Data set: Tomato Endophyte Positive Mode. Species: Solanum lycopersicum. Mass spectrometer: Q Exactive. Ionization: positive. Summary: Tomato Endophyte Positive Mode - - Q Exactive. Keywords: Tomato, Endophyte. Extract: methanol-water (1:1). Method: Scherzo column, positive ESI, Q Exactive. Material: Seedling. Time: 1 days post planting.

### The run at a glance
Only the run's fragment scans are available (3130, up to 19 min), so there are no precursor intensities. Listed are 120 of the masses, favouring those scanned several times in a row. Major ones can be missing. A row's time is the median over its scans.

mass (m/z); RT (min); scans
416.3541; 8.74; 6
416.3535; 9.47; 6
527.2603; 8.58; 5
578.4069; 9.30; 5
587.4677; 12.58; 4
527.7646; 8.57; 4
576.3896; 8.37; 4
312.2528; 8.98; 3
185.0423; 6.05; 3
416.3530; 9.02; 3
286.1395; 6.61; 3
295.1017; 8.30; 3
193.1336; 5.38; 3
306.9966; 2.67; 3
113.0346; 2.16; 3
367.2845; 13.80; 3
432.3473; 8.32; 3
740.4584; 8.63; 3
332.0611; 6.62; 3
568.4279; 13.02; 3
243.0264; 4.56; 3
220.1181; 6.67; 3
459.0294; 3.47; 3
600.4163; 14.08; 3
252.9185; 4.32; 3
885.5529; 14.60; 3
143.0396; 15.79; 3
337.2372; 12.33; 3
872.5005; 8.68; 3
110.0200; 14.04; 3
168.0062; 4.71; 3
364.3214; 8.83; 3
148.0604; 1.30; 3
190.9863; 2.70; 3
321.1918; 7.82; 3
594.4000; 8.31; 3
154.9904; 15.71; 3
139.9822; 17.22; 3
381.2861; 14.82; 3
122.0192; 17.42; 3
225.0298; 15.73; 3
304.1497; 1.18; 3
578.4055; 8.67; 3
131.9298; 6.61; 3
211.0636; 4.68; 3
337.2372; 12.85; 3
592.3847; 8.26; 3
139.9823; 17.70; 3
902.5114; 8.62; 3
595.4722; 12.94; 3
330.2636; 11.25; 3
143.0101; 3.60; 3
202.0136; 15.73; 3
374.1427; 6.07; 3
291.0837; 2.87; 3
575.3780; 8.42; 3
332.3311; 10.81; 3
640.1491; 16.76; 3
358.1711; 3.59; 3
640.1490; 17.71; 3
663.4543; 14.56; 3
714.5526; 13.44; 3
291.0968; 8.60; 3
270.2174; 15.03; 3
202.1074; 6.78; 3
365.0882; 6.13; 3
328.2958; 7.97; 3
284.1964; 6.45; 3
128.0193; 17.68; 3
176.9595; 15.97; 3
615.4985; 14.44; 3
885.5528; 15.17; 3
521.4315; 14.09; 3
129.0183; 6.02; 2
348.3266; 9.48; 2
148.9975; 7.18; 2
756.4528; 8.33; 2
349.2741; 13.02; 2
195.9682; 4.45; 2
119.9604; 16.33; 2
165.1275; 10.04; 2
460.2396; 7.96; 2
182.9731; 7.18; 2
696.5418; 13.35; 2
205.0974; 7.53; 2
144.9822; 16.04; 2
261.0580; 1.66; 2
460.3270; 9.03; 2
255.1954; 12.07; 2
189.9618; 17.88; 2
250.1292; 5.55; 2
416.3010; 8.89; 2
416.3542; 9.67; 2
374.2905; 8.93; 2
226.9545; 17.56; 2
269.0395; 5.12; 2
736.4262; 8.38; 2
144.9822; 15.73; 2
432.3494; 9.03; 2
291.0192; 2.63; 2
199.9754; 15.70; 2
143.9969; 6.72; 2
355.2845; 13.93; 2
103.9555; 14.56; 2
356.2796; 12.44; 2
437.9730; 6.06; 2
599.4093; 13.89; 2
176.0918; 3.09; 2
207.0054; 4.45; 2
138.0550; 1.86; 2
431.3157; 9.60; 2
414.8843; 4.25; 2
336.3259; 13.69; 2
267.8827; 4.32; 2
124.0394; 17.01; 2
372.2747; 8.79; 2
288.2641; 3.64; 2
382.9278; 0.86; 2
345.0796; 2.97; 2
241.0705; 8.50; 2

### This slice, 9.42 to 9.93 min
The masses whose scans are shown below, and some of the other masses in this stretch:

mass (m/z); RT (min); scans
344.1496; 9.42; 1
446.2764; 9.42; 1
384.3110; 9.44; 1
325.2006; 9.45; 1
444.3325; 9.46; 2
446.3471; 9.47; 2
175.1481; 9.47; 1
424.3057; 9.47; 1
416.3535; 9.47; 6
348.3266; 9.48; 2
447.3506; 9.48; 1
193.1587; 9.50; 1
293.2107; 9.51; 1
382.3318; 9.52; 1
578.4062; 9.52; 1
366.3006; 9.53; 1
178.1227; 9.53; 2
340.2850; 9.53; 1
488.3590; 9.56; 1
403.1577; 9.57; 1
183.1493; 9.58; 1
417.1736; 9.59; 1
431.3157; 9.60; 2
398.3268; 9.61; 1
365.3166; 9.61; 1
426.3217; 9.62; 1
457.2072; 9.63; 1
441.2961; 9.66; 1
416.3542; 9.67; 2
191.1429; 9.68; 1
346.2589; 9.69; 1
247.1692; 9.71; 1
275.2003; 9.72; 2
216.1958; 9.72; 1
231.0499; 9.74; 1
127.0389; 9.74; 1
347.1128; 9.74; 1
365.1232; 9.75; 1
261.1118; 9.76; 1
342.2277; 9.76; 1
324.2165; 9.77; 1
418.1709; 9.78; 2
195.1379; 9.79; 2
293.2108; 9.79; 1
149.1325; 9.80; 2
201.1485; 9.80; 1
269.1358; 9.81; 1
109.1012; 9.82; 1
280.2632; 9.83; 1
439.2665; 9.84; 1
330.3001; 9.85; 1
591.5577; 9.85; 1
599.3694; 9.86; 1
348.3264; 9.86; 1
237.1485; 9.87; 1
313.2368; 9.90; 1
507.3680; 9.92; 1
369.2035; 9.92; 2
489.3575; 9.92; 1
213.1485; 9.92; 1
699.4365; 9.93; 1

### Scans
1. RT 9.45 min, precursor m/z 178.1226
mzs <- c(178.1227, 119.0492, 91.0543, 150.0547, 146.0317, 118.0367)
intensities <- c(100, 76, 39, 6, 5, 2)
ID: The ion is C11H16NO+. (p = 1.00).
Peak assignments:
91.0543 = C7H7+ loss of C4H9NO
119.0492 = C8H7O+ loss of C3H9N
178.1227 = precursor
Structure candidates for C11H16NO [M]+, most likely first:
[(E)-2-(4-hydroxyphenyl)ethenyl]-trimethylazanium, C[N+](C)(C)C=Cc1ccc(O)cc1: 0.12
trimethyl(phenacyl)azanium, C[N+](C)(C)CC(=O)c1ccccc1: 0.10
trimethyl-(4-methylbenzoyl)azanium, Cc1ccc(C(=O)[N+](C)(C)C)cc1: 0.06
(2-formylphenyl)methyl-trimethylazanium, C[N+](C)(C)Cc1ccccc1C=O: 0.05
something else: 0.67

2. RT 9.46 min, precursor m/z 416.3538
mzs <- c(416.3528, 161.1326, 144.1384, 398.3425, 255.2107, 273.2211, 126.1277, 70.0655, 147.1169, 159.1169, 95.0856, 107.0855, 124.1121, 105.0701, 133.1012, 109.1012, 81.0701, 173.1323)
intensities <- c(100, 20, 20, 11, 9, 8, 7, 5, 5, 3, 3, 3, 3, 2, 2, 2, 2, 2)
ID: C27H45NO2, [M+H]+: Tomatidine or an isomer (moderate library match). CC1CCC2(NC1)OC1CC3C4CCC5CC(O)CCC5(C)C4CCC3(C)C1C2C.
Peak assignments:
70.0655 = C4H8N+
81.0701 = C6H9+
95.0856 = C7H11+
105.0701 = C8H9+
107.0855 = C8H11+
109.1012 = C8H13+
124.1121 = C8H14N+
126.1277 = C8H16N+
133.1012 = C10H13+
147.1169 = C11H15+
159.1169 = C12H15+
161.1326 = C12H17+
173.1323 = C13H17+
255.2107 = C19H27+
273.2211 = C19H29O+
398.3425 = C27H44NO+ loss of H2O
416.3528 = precursor

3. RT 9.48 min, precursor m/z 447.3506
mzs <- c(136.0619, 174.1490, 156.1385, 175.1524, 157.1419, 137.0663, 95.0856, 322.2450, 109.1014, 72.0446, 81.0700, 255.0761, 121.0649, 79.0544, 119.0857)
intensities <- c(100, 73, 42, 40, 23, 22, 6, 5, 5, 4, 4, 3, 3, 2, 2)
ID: By mass alone: 174.1490 C9H20NO2+, 156.1385 C9H18NO+, 136.0619 C5H6N5+, 109.1014 C8H13+, 95.0856 C7H11+. Possible markers: 136.0619 (protonated adenine). No confident formula. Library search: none.

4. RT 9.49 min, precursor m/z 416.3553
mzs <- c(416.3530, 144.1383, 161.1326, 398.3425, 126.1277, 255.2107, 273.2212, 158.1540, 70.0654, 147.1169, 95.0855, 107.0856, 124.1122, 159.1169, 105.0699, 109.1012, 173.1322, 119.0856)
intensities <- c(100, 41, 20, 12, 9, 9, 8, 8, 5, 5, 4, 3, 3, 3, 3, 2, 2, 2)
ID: By mass alone: 173.1322 C13H17+, 161.1326 C12H17+, 159.1169 C12H15+, 158.1540 C9H20NO+, 147.1169 C11H15+, 144.1383 C8H18NO+, 126.1277 C8H16N+, 124.1122 C8H14N+, 119.0856 C9H11+, 109.1012 C8H13+, 107.0856 C8H11+, 105.0699 C8H9+, 95.0855 C7H11+, 70.0654 C4H8N+. Formula candidates: C24H50NO2S+, score 0.18. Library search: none.

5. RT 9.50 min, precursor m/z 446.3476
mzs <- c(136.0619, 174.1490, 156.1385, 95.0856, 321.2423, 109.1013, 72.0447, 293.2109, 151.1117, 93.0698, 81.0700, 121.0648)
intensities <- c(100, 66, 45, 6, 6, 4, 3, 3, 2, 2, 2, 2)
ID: By mass alone: 174.1490 C9H20NO2+, 156.1385 C9H18NO+, 136.0619 C5H6N5+, 95.0856 C7H11+. Possible markers: 136.0619 (protonated adenine). No confident formula. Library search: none.

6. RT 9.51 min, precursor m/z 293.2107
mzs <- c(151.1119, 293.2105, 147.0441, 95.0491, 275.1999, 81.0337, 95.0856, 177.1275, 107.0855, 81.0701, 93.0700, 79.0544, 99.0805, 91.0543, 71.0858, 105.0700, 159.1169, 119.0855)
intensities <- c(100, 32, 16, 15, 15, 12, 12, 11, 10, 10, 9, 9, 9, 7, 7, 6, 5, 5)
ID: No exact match. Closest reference: FA 18:3;O ([M+H]+ 295.2268), shifted by -2.0157 (-H2). So [M+H]+ of C18H28O3. Treat the relationship as a lead only.
Peak assignments:
71.0858 = C5H11+
79.0544 = C6H7+
81.0337 = C5H5O+
81.0701 = C6H9+
91.0543 = C7H7+
93.0700 = C7H9+
95.0491 = C6H7O+
95.0856 = C7H11+
99.0805 = C6H11O+
105.0700 = C8H9+
107.0855 = C8H11+
119.0855 = C9H11+
151.1119 = C10H15O+
159.1169 = C12H15+
177.1275 = C12H17O+
275.1999 = C18H27O2+ loss of H2O
293.2105 = precursor

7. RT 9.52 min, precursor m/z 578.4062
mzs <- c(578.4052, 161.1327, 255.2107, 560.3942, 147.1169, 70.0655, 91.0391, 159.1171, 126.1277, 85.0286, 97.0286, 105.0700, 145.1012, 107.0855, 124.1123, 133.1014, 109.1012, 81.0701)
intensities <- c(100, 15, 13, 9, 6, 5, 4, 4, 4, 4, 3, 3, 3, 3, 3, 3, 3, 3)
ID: The ion is C33H56NO7+. (p = 1.00). Likely class: Steroids and steroid derivatives.
Peak assignments:
70.0655 = C4H8N+
81.0701 = C6H9+
85.0286 = C4H5O2+
91.0391 = C3H7O3+
97.0286 = C5H5O2+
105.0700 = C8H9+
107.0855 = C8H11+
109.1012 = C8H13+
124.1123 = C8H14N+
126.1277 = C8H16N+
133.1014 = C10H13+
145.1012 = C11H13+
147.1169 = C11H15+
159.1171 = C12H15+
161.1327 = C12H17+
255.2107 = C19H27+
560.3942 = C33H54NO6+ loss of H2O
578.4052 = precursor

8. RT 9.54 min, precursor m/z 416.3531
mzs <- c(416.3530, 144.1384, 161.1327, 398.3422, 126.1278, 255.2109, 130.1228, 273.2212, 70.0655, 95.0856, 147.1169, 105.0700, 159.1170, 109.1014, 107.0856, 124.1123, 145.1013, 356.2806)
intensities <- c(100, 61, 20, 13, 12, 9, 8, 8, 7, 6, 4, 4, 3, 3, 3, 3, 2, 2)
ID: [M+H]+ of C27H45NO2, probably Tomatidine, CC1CCC2(NC1)OC1CC3C4CCC5CC(O)CCC5(C)C4CCC3(C)C1C2C. (p = 0.78). Likely class: Steroids and steroid derivatives.
Peak assignments:
70.0655 = C4H8N+
95.0856 = C7H11+
105.0700 = C8H9+
107.0856 = C8H11+
109.1014 = C8H13+
124.1123 = C8H14N+
126.1278 = C8H16N+
130.1228 = C7H16NO+
144.1384 = C8H18NO+
147.1169 = C11H15+
159.1170 = C12H15+
161.1327 = C12H17+
255.2109 = C19H27+
273.2212 = C19H29O+
398.3422 = C27H44NO+ loss of H2O
416.3530 = precursor
Structure candidates for C27H45NO2 [M+H]+, most likely first:
Tomatidine, CC1CCC2(NC1)OC1CC3C4CCC5CC(O)CCC5(C)C4CCC3(C)C1C2C: 0.78
something else: 0.22

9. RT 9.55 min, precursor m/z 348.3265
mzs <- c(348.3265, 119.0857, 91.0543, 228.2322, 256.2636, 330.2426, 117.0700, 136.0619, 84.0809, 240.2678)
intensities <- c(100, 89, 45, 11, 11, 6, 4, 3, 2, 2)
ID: The ion is C23H42NO+. (p = 0.99). Likely class: Benzene and substituted derivatives.
Peak assignments:
91.0543 = C7H7+
117.0700 = C9H9+
119.0857 = C9H11+
228.2322 = C14H30NO+
256.2636 = C16H34NO+ loss of C7H8
348.3265 = precursor

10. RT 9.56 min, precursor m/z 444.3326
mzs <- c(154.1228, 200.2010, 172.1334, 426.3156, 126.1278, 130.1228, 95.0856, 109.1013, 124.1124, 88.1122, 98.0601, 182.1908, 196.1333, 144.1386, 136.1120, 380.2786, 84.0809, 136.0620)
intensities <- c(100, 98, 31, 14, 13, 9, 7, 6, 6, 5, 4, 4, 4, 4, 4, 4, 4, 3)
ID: Tentative composition C24H46NO6+. This ion alone may not settle the call. (p = 0.79).
Peak assignments:
88.1122 = C5H14N+
95.0856 = C7H11+
98.0601 = C5H8NO+
109.1013 = C8H13+
124.1124 = C8H14N+
126.1278 = C8H16N+
130.1228 = C7H16NO+
136.1120 = C9H14N+
144.1386 = C8H18NO+
154.1228 = C9H16NO+
172.1334 = C9H18NO2+
182.1908 = C12H24N+
196.1333 = C11H18NO2+
200.2010 = C12H26NO+

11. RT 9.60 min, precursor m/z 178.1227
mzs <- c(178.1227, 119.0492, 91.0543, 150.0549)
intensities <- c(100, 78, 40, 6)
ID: The ion is C11H16NO+. (p = 1.00).
Peak assignments:
91.0543 = C7H7+ loss of C4H9NO
119.0492 = C8H7O+ loss of C3H9N
178.1227 = precursor
Structure candidates for C11H16NO [M]+, most likely first:
[(E)-2-(4-hydroxyphenyl)ethenyl]-trimethylazanium, C[N+](C)(C)C=Cc1ccc(O)cc1: 0.12
trimethyl(phenacyl)azanium, C[N+](C)(C)CC(=O)c1ccccc1: 0.10
trimethyl-(4-methylbenzoyl)azanium, Cc1ccc(C(=O)[N+](C)(C)C)cc1: 0.06
(2-formylphenyl)methyl-trimethylazanium, C[N+](C)(C)Cc1ccccc1C=O: 0.05
something else: 0.67

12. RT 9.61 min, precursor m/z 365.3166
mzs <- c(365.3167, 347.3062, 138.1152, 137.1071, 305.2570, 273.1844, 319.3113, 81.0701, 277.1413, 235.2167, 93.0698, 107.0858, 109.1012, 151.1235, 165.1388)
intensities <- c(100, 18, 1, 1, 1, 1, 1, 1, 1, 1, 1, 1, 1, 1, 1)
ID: The ion is C22H41N2O2+. (p = 0.99).
Peak assignments:
137.1071 = C8H13N2+
319.3113 = C21H39N2+ loss of CH2O2
347.3062 = C22H39N2O+ loss of H2O
365.3167 = precursor
Structure candidates, most likely first:
17-(1,2-dimethylimidazol-4-yl)heptadecanoic acid, Cc1nc(CCCCCCCCCCCCCCCCC(=O)O)cn1C as [M+H]+: 0.06
17-(2,3-dimethyl-1H-imidazol-3-ium-4-yl)heptadecanoic acid, Cc1[nH]cc(CCCCCCCCCCCCCCCCC(=O)O)[n+]1C as [M]+: 0.04
18-(1-methylimidazol-2-yl)octadecanoic acid, Cn1ccnc1CCCCCCCCCCCCCCCCCC(=O)O as [M+H]+: 0.04
something else: 0.86

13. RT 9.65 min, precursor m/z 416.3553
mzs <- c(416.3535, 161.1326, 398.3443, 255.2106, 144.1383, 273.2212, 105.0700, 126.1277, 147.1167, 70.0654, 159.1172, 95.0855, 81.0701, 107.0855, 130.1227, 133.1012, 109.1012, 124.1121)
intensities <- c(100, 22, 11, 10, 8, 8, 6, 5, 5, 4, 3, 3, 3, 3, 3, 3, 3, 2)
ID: Precursor loses H2O to 398.3443. By mass alone: 161.1326 C12H17+, 159.1172 C12H15+, 147.1167 C11H15+, 144.1383 C8H18NO+, 133.1012 C10H13+, 130.1227 C7H16NO+, 126.1277 C8H16N+, 124.1121 C8H14N+, 109.1012 C8H13+, 107.0855 C8H11+, 105.0700 C8H9+, 95.0855 C7H11+, 81.0701 C6H9+, 70.0654 C4H8N+. Possible markers: 70.0654 (proline immonium). No confident formula. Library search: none.

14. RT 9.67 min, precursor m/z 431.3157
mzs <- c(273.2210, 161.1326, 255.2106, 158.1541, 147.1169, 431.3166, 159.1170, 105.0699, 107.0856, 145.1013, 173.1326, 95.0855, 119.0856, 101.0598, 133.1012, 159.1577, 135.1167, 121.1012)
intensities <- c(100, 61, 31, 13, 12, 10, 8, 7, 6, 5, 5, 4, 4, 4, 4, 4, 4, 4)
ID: Ion C27H43O4+, likely [M+H]+ of C27H42O4; structure open. (p = 0.94). Likely class: Steroids and steroid derivatives.
Peak assignments:
95.0855 = C7H11+
101.0598 = C5H9O2+
105.0699 = C8H9+
107.0856 = C8H11+
119.0856 = C9H11+
133.1012 = C10H13+
145.1013 = C11H13+
147.1169 = C11H15+
159.1170 = C12H15+
161.1326 = C12H17+
173.1326 = C13H17+
255.2106 = C19H27+
273.2210 = C19H29O+
431.3166 = precursor

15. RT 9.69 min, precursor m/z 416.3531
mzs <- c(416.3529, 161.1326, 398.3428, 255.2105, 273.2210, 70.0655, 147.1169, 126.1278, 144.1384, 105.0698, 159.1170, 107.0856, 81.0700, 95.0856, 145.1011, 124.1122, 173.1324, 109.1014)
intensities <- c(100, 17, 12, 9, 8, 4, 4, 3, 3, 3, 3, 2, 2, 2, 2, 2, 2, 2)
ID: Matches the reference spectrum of Tomatidine. Formula C27H45NO2, ion [M+H]+, structure CC1CCC2(NC1)OC1CC3C4CCC5CC(O)CCC5(C)C4CCC3(C)C1C2C. Compound class: Lipids and lipid-like molecules > Steroids and steroid derivatives.
Peak assignments:
70.0655 = C4H8N+
81.0700 = C6H9+
95.0856 = C7H11+
105.0698 = C8H9+
107.0856 = C8H11+
109.1014 = C8H13+
124.1122 = C8H14N+
126.1278 = C8H16N+
145.1011 = C11H13+
147.1169 = C11H15+
159.1170 = C12H15+
161.1326 = C12H17+
173.1324 = C13H17+
255.2105 = C19H27+
273.2210 = C19H29O+
398.3428 = C27H44NO+ loss of H2O
416.3529 = precursor

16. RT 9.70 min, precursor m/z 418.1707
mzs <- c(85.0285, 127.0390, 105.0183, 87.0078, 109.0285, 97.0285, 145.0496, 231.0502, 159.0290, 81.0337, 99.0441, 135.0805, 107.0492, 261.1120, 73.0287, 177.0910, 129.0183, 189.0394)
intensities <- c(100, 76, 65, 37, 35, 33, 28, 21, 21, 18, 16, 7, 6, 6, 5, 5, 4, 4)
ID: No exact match. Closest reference: a known compound, Cc1cc(OC2OC(COC(=O)CC(=O)O)C(O)C(O)C2O)c(C(C)C)cc1O ([M+NH4]+ 432.1864), shifted by -14.0157 (-CH2). Ion C18H28NO10+, neutral C18H24O10. Likely change: one CH2 fewer (demethylated form or lower homolog). The scaffold is a hypothesis.
Peak assignments:
73.0287 = C3H5O2+
81.0337 = C5H5O+
85.0285 = C4H5O2+
87.0078 = C3H3O3+
97.0285 = C5H5O2+
99.0441 = C5H7O2+
105.0183 = C3H5O4+
109.0285 = C6H5O2+
127.0390 = C6H7O3+
129.0183 = C5H5O4+
135.0805 = C9H11O+
145.0496 = C6H9O4+
159.0290 = C6H7O5+
177.0910 = C11H13O2+
189.0394 = C7H9O6+
231.0502 = C9H11O7+

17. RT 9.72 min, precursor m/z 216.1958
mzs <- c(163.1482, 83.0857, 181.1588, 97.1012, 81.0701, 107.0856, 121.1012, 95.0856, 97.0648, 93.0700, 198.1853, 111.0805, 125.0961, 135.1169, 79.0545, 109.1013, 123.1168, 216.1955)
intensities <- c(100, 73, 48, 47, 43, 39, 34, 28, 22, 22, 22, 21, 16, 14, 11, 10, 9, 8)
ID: The ion is C12H26NO2+. (p = 1.00).
Peak assignments:
79.0545 = C6H7+
81.0701 = C6H9+
83.0857 = C6H11+
93.0700 = C7H9+
95.0856 = C7H11+
97.0648 = C6H9O+
97.1012 = C7H13+
107.0856 = C8H11+
109.1013 = C8H13+
111.0805 = C7H11O+
121.1012 = C9H13+
123.1168 = C9H15+
135.1169 = C10H15+
163.1482 = C12H19+ loss of 2 H2O + NH3
181.1588 = C12H21O+ loss of H2O + NH3
198.1853 = C12H24NO+ loss of H2O
216.1955 = precursor

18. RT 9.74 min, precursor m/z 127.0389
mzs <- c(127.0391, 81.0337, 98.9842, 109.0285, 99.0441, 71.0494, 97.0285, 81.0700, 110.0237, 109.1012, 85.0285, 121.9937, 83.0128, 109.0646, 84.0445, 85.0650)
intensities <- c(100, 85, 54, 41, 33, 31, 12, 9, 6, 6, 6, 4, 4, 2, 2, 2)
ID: The ion is C6H7O3+. Possibly formed in the source. (p = 1.00).
Peak assignments:
71.0494 = C4H7O+ loss of C2O2
81.0337 = C5H5O+ loss of CH2O2
83.0128 = C4H3O2+ loss of C2H4O
85.0285 = C4H5O2+ loss of C2H2O
97.0285 = C5H5O2+ loss of CH2O
99.0441 = C5H7O2+ loss of CO
109.0285 = C6H5O2+ loss of H2O
127.0391 = precursor

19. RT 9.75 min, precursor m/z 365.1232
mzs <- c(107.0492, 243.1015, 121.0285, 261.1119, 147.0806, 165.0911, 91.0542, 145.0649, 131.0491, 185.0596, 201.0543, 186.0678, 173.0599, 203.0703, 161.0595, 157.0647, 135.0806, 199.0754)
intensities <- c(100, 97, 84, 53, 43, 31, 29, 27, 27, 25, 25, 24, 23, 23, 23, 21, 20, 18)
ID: Precursor ion composition C18H21O8+; no structure assigned.
Peak assignments:
91.0542 = C7H7+
107.0492 = C7H7O+
121.0285 = C7H5O2+
131.0491 = C9H7O+
135.0806 = C9H11O+
145.0649 = C10H9O+
147.0806 = C10H11O+
157.0647 = C11H9O+
161.0595 = C10H9O2+
165.0911 = C10H13O2+
173.0599 = C11H9O2+
185.0596 = C12H9O2+
186.0678 = C12H10O2+•
199.0754 = C13H11O2+
201.0543 = C12H9O3+
203.0703 = C12H11O3+
243.1015 = C15H15O3+
261.1119 = C15H17O4+

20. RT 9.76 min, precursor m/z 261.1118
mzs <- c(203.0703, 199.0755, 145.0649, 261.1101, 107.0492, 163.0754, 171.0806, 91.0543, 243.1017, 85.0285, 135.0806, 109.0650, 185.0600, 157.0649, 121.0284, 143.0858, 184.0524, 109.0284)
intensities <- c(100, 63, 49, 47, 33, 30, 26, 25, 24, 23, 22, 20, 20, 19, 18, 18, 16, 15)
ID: The ion is C15H17O4+. (p = 0.99).
Peak assignments:
85.0285 = C4H5O2+
91.0543 = C7H7+
107.0492 = C7H7O+
109.0284 = C6H5O2+
109.0650 = C7H9O+
121.0284 = C7H5O2+
135.0806 = C9H11O+
143.0858 = C11H11+
145.0649 = C10H9O+
157.0649 = C11H9O+
163.0754 = C10H11O2+ loss of C5H6O2
171.0806 = C12H11O+ loss of C3H6O3
184.0524 = C12H8O2+•
185.0600 = C12H9O2+ loss of C3H8O2
199.0755 = C13H11O2+ loss of C2H6O2
203.0703 = C12H11O3+ loss of C3H6O
243.1017 = C15H15O3+ loss of H2O
261.1101 = precursor

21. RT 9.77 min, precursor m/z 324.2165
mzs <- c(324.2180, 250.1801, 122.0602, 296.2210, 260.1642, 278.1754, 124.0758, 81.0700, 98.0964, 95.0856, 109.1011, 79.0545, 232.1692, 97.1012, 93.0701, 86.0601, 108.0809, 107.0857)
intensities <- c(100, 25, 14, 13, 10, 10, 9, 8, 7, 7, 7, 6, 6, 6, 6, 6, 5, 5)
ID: Tentative composition C18H30NO4+. (p = 0.74).
Peak assignments:
79.0545 = C6H7+
81.0700 = C6H9+
86.0601 = C4H8NO+
93.0701 = C7H9+
95.0856 = C7H11+
97.1012 = C7H13+
98.0964 = C6H12N+
107.0857 = C8H11+
108.0809 = C7H10N+
109.1011 = C8H13+
122.0602 = C7H8NO+
124.0758 = C7H10NO+
232.1692 = C15H22NO+ loss of C3H8O3
250.1801 = C15H24NO2+ loss of C3H6O2
260.1642 = C16H22NO2+
278.1754 = C16H24NO3+ loss of C2H6O
296.2210 = C17H30NO3+ loss of CO
324.2180 = precursor

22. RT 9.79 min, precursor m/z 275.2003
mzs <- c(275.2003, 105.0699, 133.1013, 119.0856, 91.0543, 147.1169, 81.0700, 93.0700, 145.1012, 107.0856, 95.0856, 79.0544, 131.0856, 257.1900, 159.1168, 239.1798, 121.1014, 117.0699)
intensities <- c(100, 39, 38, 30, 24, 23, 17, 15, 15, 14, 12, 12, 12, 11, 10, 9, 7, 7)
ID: The ion is C18H27O2+. (p = 1.00). Likely class: Fatty Acyls.
Peak assignments:
79.0544 = C6H7+
81.0700 = C6H9+
91.0543 = C7H7+
93.0700 = C7H9+
95.0856 = C7H11+
105.0699 = C8H9+
107.0856 = C8H11+
117.0699 = C9H9+
119.0856 = C9H11+
121.1014 = C9H13+
131.0856 = C10H11+
133.1013 = C10H13+
145.1012 = C11H13+
147.1169 = C11H15+
159.1168 = C12H15+
239.1798 = C18H23+ loss of 2 H2O
257.1900 = C18H25O+ loss of H2O
275.2003 = precursor

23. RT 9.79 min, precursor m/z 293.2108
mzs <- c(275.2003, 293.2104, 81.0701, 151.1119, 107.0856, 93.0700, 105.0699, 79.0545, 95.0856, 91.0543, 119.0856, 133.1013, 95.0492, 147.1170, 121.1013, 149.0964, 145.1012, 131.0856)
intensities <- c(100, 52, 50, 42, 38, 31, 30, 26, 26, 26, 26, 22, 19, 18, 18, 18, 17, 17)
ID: The ion is C18H29O3+. (p = 1.00).
Peak assignments:
79.0545 = C6H7+
81.0701 = C6H9+
91.0543 = C7H7+
93.0700 = C7H9+
95.0492 = C6H7O+
95.0856 = C7H11+
105.0699 = C8H9+
107.0856 = C8H11+
119.0856 = C9H11+
121.1013 = C9H13+
131.0856 = C10H11+
133.1013 = C10H13+
145.1012 = C11H13+
147.1170 = C11H15+
149.0964 = C10H13O+
151.1119 = C10H15O+
275.2003 = C18H27O2+ loss of H2O
293.2104 = precursor
Structure candidates for C18H28O3 [M+H]+, most likely first:
FA 18:4+1O, CCC=CCC1C(=O)C=CC1CCCCCCCC(=O)O: 0.10
something else: 0.90

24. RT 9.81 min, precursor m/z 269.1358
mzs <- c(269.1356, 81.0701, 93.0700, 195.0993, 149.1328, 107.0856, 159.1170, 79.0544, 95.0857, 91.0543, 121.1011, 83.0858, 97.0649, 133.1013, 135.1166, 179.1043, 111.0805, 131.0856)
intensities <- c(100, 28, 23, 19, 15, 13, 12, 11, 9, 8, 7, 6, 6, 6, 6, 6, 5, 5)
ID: Ion C12H22NaO5+, likely [M+Na]+ of C12H22O5; structure open. (p = 0.96).
Peak assignments:
79.0544 = C6H7+
81.0701 = C6H9+
83.0858 = C6H11+
91.0543 = C7H7+
93.0700 = C7H9+
95.0857 = C7H11+
97.0649 = C6H9O+
107.0856 = C8H11+
111.0805 = C7H11O+
121.1011 = C9H13+
131.0856 = C10H11+
133.1013 = C10H13+
135.1166 = C10H15+
149.1328 = C11H17+
179.1043 = C9H16NaO2+ loss of C3H6O3
195.0993 = C9H16NaO3+ loss of C3H6O2
269.1356 = precursor

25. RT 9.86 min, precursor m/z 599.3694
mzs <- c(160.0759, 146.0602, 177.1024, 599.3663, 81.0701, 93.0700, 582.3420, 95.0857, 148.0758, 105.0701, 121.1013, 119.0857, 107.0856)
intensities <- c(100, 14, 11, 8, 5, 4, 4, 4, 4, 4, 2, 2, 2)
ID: The ion is C34H51N2O7+. (p = 0.99).
Peak assignments:
81.0701 = C6H9+
93.0700 = C7H9+
146.0602 = C9H8NO+
160.0759 = C10H10NO+
177.1024 = C10H13N2O+
599.3663 = precursor

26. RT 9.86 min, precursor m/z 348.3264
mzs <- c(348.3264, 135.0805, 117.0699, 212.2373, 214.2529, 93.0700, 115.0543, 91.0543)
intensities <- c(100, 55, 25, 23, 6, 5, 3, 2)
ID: The ion is C23H42NO+. (p = 1.00).
Peak assignments:
93.0700 = C7H9+
115.0543 = C9H7+
117.0699 = C9H9+
135.0805 = C9H11O+
212.2373 = C14H30N+
214.2529 = C14H32N+
348.3264 = precursor

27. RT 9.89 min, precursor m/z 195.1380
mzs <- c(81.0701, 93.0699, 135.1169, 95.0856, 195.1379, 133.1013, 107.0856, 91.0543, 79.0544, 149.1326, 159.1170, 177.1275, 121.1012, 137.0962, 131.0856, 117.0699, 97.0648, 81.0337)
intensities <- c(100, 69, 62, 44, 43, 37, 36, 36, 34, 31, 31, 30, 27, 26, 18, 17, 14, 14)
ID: The ion is C12H19O2+. (p = 1.00).
Peak assignments:
79.0544 = C6H7+
81.0337 = C5H5O+
81.0701 = C6H9+
91.0543 = C7H7+
93.0699 = C7H9+
95.0856 = C7H11+
97.0648 = C6H9O+ loss of C6H10O
107.0856 = C8H11+ loss of C4H8O2
117.0699 = C9H9+
121.1012 = C9H13+ loss of C3H6O2
131.0856 = C10H11+
133.1013 = C10H13+ loss of C2H6O2
135.1169 = C10H15+ loss of C2H4O2
137.0962 = C9H13O+ loss of C3H6O
149.1326 = C11H17+ loss of CH2O2
159.1170 = C12H15+ loss of 2 H2O
177.1275 = C12H17O+ loss of H2O
195.1379 = precursor

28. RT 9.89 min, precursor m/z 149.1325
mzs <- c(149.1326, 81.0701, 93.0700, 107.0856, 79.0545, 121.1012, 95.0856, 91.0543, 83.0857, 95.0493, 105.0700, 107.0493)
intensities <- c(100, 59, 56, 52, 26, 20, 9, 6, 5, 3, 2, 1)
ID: The ion is C11H17+. (p = 1.00).
Peak assignments:
79.0545 = C6H7+ loss of C5H10
81.0701 = C6H9+ loss of C5H8
83.0857 = C6H11+ loss of C5H6
91.0543 = C7H7+ loss of C4H10
93.0700 = C7H9+ loss of C4H8
95.0856 = C7H11+ loss of C4H6
105.0700 = C8H9+ loss of C3H8
107.0856 = C8H11+ loss of C3H6
121.1012 = C9H13+ loss of C2H4
149.1326 = precursor

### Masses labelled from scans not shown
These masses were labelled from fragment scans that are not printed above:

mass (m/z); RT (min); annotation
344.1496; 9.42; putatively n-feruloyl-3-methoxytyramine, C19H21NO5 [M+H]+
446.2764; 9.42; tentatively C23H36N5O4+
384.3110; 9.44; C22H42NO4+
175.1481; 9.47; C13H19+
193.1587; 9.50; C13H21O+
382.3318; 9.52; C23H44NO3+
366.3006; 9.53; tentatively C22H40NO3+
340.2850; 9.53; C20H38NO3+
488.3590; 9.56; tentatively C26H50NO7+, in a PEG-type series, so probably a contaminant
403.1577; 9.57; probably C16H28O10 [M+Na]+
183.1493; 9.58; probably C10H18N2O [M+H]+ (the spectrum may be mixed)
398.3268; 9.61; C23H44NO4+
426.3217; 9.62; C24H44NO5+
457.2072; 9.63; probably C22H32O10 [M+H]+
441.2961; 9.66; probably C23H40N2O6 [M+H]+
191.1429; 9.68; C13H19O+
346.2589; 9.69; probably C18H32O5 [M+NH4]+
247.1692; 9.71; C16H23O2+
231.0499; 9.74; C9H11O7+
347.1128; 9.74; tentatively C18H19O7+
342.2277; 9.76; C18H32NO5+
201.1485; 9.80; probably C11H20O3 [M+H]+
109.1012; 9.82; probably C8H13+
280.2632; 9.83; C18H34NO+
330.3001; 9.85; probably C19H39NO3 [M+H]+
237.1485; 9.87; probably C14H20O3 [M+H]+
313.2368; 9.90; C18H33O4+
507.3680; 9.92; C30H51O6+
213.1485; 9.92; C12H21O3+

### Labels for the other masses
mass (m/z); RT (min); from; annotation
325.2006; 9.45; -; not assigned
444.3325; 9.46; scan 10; tentatively C24H46NO6+, in a PEG-type series, so probably a contaminant
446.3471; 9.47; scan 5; not assigned
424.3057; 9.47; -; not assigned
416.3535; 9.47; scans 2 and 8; likely Tomatidine, C27H45NO2 [M+H]+
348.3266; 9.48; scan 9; C23H42NO+
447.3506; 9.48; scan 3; not assigned
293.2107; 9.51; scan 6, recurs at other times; probably C18H28O3 [M+H]+ (perhaps background, or a peak's tail)
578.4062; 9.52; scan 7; C33H56NO7+
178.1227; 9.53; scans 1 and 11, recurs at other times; C11H16NO+ (perhaps background, or a peak's tail)
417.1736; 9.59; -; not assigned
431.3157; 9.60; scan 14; probably C27H42O4 [M+H]+
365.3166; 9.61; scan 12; C22H41N2O2+
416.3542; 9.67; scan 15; putatively Tomatidine, C27H45NO2 [M+H]+
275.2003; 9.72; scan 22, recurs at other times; C18H27O2+ (perhaps background, or a peak's tail)
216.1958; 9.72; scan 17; C12H26NO2+
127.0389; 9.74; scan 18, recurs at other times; C6H7O3+ (perhaps background, or a peak's tail)
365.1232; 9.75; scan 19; C18H21O8+
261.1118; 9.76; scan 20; C15H17O4+
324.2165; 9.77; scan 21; tentatively C18H30NO4+
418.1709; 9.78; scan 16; probably C18H24O10 [M+NH4]+
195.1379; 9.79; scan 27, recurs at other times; C12H19O2+ (perhaps background, or a peak's tail)
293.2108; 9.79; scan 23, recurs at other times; C18H29O3+ (perhaps background, or a peak's tail)
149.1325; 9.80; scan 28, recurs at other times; C11H17+ (perhaps background, or a peak's tail)
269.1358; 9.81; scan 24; probably C12H22O5 [M+Na]+
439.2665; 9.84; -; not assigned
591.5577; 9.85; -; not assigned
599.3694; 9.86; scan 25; C34H51N2O7+
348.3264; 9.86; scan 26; C23H42NO+
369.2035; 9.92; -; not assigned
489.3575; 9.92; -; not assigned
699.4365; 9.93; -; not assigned